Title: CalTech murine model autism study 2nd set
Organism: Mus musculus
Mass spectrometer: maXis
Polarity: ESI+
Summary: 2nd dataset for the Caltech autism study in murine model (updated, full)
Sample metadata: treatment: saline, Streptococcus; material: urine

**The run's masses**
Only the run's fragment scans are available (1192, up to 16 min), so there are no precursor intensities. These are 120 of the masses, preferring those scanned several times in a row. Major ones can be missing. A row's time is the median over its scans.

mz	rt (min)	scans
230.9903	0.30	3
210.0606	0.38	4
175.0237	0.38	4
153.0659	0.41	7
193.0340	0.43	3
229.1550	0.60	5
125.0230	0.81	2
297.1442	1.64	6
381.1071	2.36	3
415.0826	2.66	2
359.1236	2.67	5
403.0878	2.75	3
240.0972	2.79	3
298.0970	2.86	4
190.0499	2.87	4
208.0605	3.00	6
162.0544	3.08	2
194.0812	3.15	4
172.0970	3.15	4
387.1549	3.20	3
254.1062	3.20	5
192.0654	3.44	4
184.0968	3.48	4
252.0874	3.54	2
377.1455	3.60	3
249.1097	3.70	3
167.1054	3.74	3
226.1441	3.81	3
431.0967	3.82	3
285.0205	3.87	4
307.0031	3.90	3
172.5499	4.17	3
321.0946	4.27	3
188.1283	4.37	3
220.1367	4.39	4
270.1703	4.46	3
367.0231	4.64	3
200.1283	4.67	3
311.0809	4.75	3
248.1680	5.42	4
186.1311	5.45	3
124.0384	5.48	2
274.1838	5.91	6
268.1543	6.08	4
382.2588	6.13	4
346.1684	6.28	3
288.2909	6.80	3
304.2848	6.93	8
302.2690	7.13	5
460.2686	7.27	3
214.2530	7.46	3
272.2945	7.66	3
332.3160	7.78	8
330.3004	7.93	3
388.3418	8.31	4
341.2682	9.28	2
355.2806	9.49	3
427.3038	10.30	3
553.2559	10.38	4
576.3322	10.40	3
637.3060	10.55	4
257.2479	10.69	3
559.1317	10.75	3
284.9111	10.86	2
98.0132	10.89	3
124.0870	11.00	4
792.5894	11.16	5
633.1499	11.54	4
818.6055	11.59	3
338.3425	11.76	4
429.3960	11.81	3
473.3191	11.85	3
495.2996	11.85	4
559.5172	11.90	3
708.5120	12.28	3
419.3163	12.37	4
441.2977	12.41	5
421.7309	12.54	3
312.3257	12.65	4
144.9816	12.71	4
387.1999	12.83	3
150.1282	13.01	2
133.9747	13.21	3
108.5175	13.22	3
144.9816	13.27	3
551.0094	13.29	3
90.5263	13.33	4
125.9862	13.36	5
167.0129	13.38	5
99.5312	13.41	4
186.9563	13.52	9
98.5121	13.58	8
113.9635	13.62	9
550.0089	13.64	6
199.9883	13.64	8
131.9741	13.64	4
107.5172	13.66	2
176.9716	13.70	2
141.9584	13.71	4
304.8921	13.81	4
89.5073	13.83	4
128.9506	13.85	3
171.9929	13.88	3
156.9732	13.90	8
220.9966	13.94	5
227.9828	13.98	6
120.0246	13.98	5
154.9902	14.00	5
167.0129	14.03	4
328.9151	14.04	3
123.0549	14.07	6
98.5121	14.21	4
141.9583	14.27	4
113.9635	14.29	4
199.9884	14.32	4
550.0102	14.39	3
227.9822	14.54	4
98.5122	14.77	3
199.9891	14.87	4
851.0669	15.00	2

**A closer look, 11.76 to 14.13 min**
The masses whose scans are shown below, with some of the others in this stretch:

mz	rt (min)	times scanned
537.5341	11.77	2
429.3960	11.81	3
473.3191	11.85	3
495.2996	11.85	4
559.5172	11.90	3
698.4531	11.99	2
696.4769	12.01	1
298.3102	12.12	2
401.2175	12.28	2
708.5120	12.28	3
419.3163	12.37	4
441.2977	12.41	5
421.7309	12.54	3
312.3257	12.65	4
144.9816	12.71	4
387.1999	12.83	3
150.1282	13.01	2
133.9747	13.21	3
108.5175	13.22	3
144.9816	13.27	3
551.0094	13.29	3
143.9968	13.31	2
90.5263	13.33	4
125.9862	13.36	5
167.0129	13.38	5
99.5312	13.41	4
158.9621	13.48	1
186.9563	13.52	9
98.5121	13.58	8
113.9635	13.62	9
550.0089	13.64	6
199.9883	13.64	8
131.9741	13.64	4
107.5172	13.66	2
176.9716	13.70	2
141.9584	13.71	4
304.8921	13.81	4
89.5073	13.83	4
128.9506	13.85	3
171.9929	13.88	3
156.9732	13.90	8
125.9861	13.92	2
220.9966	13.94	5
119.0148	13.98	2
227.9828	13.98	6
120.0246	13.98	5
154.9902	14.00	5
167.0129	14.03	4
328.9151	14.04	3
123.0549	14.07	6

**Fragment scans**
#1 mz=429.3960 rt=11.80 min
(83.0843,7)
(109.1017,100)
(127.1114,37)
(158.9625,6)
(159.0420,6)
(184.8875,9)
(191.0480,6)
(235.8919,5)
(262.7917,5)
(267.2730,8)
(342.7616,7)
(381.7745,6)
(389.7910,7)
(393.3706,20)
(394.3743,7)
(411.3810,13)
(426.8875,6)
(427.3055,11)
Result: Ion formula probably C26H53O4+. A better scan would help confirm this. Estimated probability 0.82.
Peak formulas, by exact mass: 109.1017 C8H13+; 127.1114 C8H15O+; 393.3706 C26H49O2+ (loss of 2 H2O); 411.3810 C26H51O3+ (loss of H2O)

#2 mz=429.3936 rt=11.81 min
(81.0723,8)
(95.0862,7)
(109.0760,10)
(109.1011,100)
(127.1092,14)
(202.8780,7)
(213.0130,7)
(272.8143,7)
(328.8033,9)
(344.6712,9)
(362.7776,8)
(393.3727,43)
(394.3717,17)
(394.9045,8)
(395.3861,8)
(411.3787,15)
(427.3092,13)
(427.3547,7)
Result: Ion formula probably C26H53O4+. Estimated probability 0.68.
Peak formulas, by exact mass: 95.0862 C7H11+; 109.1011 C8H13+; 393.3727 C26H49O2+ (loss of 2 H2O)

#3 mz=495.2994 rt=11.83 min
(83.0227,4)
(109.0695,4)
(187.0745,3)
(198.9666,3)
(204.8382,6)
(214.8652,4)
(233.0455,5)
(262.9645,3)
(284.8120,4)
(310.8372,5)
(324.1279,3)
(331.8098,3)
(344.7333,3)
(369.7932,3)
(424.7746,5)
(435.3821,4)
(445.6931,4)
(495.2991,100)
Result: Composition C29H45NaO3P+; not identified further. Another ion of the same compound would help confirm this.

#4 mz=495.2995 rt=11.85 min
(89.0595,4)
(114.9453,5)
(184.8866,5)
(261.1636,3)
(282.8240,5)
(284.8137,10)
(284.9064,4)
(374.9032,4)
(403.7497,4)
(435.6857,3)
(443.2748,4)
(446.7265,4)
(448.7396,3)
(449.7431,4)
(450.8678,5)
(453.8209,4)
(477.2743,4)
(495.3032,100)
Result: Composition C29H45NaO3P+; not identified further. Another ion of the same compound would help confirm this.

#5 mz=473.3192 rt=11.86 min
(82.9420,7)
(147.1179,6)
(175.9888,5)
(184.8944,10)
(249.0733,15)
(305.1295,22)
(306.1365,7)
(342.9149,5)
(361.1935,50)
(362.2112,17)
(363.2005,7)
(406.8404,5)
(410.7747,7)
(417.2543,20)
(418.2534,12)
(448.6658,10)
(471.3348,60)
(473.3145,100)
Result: Neutral losses: C4H8 to 417.2543. Formula: undetermined. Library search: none.

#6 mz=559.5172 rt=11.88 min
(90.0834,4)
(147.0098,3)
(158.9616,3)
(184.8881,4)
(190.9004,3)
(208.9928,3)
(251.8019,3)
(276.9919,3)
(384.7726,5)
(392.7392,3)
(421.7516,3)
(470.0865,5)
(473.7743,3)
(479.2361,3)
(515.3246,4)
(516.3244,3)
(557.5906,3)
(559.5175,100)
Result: Composition C34H68N2NaO2+; not identified further. Another ion of the same compound would help confirm this.

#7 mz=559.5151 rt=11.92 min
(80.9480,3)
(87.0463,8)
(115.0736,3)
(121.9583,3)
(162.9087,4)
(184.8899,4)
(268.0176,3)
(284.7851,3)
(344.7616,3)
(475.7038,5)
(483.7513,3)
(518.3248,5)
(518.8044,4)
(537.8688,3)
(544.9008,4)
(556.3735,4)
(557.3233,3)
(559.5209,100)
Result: Ion formula probably C34H68N2NaO2+. Another ion of the same compound would help confirm this.

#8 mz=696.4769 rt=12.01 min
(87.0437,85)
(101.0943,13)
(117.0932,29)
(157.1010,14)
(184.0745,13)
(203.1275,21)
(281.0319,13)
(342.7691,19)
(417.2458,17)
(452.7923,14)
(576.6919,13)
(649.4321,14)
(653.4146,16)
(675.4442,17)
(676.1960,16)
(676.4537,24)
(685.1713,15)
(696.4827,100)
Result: Formula: undetermined. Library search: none.

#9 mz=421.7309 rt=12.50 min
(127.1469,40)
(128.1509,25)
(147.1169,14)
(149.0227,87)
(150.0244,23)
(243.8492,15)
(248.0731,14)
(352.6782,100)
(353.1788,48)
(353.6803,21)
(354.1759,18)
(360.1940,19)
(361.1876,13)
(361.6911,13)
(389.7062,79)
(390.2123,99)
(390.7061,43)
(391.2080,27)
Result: Neutral losses: CH4O to 389.7062. Formula: undetermined. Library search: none.

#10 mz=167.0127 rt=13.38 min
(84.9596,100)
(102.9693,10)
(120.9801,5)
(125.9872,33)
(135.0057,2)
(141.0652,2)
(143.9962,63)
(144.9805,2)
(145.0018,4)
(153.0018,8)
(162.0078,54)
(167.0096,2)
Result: Likely inorganic or metal-containing ion. Estimated probability 0.80.

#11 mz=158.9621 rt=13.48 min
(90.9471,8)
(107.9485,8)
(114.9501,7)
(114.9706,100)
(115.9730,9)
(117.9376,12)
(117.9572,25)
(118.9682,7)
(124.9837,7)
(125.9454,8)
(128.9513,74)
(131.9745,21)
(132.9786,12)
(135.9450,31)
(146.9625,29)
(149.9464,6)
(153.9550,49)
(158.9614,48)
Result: Likely salt cluster ion. Estimated probability 0.80.

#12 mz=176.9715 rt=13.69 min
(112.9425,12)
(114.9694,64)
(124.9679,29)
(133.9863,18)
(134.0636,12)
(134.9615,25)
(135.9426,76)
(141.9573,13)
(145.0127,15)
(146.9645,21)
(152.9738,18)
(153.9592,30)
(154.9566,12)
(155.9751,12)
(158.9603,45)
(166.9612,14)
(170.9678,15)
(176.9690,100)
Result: Neutral losses: H2O to 158.9603, C2H2O to 134.9615. Formula: undetermined. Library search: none.

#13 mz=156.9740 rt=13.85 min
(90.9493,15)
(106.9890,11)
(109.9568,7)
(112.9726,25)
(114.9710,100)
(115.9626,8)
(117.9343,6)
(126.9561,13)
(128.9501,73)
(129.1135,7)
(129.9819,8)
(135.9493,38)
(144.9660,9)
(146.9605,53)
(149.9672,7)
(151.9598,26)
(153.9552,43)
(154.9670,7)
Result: Likely inorganic or metal-containing ion. Estimated probability 0.80.

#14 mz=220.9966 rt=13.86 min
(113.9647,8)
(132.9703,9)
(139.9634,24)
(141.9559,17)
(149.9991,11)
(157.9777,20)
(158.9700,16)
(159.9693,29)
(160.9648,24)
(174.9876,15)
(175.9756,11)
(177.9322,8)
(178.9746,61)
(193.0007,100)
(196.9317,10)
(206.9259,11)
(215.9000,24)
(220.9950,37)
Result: Ion formula probably C5H6FN4OS2+. Estimated probability 0.87.
Peak formulas, by exact mass: 160.9648 C4H2FN2S2+ (loss of CH4N2O); 174.9876 C4H5N3OS2+•; 175.9756 C4H3FN3S2+ (loss of CH3NO); 178.9746 C4H4FN2OS2+ (loss of CH2N2); 193.0007 C4H6FN4S2+ (loss of CO); 220.9950 C5H6FN4OS2+ (precursor)

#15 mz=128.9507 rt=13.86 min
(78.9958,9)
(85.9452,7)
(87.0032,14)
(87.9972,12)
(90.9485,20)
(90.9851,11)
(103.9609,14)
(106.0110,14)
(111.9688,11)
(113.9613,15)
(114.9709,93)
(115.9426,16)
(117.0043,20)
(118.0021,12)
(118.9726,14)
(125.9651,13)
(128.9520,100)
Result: Ion formula probably C2H3Cl2O2+. A better scan would help confirm this. Some main peaks are unassigned, so the spectrum may be mixed.

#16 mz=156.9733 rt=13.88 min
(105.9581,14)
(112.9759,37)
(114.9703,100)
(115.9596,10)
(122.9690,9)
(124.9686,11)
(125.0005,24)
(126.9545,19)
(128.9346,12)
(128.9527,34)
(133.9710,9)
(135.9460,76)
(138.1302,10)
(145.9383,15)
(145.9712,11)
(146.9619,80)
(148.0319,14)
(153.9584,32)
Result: Likely inorganic or metal-containing ion. Estimated probability 0.80.

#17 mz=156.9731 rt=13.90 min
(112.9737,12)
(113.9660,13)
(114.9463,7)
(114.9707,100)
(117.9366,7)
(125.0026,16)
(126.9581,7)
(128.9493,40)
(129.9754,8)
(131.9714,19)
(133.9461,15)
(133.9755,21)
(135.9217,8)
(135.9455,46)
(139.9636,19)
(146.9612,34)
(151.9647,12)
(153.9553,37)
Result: Likely inorganic or metal-containing ion. Estimated probability 0.80.

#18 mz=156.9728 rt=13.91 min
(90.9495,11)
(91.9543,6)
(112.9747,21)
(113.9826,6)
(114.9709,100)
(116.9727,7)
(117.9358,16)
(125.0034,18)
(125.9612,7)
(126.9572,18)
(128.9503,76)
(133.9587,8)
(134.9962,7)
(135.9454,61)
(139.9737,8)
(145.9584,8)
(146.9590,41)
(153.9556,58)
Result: Likely inorganic or metal-containing ion. Estimated probability 0.80.

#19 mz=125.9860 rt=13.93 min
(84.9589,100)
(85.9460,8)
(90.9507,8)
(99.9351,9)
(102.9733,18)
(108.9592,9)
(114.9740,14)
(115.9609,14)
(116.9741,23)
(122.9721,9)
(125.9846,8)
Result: Likely inorganic or metal-containing ion. Estimated probability 0.80.

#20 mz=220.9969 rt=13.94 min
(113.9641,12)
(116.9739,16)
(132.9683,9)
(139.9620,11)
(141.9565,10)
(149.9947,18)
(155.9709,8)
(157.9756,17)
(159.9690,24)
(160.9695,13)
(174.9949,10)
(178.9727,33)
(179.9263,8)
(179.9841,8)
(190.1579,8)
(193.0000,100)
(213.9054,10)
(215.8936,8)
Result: Ion formula probably C5H6FN4OS2+. A better scan would help confirm this.

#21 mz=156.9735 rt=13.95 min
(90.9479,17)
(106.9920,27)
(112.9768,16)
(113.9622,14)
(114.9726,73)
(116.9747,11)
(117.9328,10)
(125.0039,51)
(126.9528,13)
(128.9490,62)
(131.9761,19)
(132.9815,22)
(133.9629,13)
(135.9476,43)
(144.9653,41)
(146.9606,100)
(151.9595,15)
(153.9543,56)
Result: Likely inorganic or metal-containing ion. Estimated probability 0.80.

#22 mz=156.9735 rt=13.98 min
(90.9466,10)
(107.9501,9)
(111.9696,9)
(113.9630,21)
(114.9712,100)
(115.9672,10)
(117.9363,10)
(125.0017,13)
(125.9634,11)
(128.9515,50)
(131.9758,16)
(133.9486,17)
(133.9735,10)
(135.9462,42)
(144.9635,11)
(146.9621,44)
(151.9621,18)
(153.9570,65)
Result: Likely inorganic or metal-containing ion. Estimated probability 0.80.

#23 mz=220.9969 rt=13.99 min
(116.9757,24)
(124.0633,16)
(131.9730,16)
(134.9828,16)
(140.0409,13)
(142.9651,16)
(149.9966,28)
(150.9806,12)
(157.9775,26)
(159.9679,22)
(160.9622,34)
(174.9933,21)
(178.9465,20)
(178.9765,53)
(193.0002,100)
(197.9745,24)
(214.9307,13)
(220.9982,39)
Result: Ion formula probably C5H6FN4OS2+. A better scan would help confirm this. Some main peaks are unassigned, so the spectrum may be mixed.

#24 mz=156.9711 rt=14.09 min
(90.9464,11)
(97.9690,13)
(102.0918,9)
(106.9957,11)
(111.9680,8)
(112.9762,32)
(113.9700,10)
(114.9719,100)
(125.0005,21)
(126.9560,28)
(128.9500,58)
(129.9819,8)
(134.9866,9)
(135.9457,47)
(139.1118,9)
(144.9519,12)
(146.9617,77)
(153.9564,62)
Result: Likely inorganic or metal-containing ion. Estimated probability 0.80.

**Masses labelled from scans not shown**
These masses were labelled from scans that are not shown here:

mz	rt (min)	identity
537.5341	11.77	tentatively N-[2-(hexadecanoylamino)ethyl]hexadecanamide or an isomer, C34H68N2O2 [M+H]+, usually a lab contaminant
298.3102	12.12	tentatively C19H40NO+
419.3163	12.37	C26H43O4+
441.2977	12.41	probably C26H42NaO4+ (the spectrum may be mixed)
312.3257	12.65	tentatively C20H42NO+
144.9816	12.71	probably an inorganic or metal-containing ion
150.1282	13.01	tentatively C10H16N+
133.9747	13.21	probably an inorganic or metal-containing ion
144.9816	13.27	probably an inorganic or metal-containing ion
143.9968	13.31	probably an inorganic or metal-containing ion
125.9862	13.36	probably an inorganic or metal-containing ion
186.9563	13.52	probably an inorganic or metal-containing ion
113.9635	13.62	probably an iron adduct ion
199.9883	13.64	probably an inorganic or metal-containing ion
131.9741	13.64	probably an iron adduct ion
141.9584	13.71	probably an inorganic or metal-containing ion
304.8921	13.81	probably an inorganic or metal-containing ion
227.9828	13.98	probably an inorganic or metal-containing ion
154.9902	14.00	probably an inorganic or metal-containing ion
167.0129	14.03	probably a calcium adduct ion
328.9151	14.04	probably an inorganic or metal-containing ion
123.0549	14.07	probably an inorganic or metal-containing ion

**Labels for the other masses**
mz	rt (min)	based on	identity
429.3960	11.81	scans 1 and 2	tentatively C26H53O4+
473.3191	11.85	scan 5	unassigned
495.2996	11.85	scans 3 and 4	probably C29H45NaO3P+
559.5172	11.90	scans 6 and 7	probably C34H68N2NaO2+
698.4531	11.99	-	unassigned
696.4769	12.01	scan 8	unassigned
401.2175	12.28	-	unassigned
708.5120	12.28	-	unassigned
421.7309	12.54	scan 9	unassigned
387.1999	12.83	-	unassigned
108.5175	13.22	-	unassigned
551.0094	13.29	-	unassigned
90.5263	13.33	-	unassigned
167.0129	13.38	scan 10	probably an inorganic or metal-containing ion
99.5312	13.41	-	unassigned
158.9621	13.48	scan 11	probably a salt cluster ion
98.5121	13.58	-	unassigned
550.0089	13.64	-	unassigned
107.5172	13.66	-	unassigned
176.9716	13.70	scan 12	unassigned
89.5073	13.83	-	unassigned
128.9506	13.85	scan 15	tentatively C2H3Cl2O2+ (the spectrum may be mixed)
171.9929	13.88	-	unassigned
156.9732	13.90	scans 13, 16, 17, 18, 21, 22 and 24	probably an inorganic or metal-containing ion
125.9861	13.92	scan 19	probably an inorganic or metal-containing ion
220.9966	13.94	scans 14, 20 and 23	tentatively C5H6FN4OS2+
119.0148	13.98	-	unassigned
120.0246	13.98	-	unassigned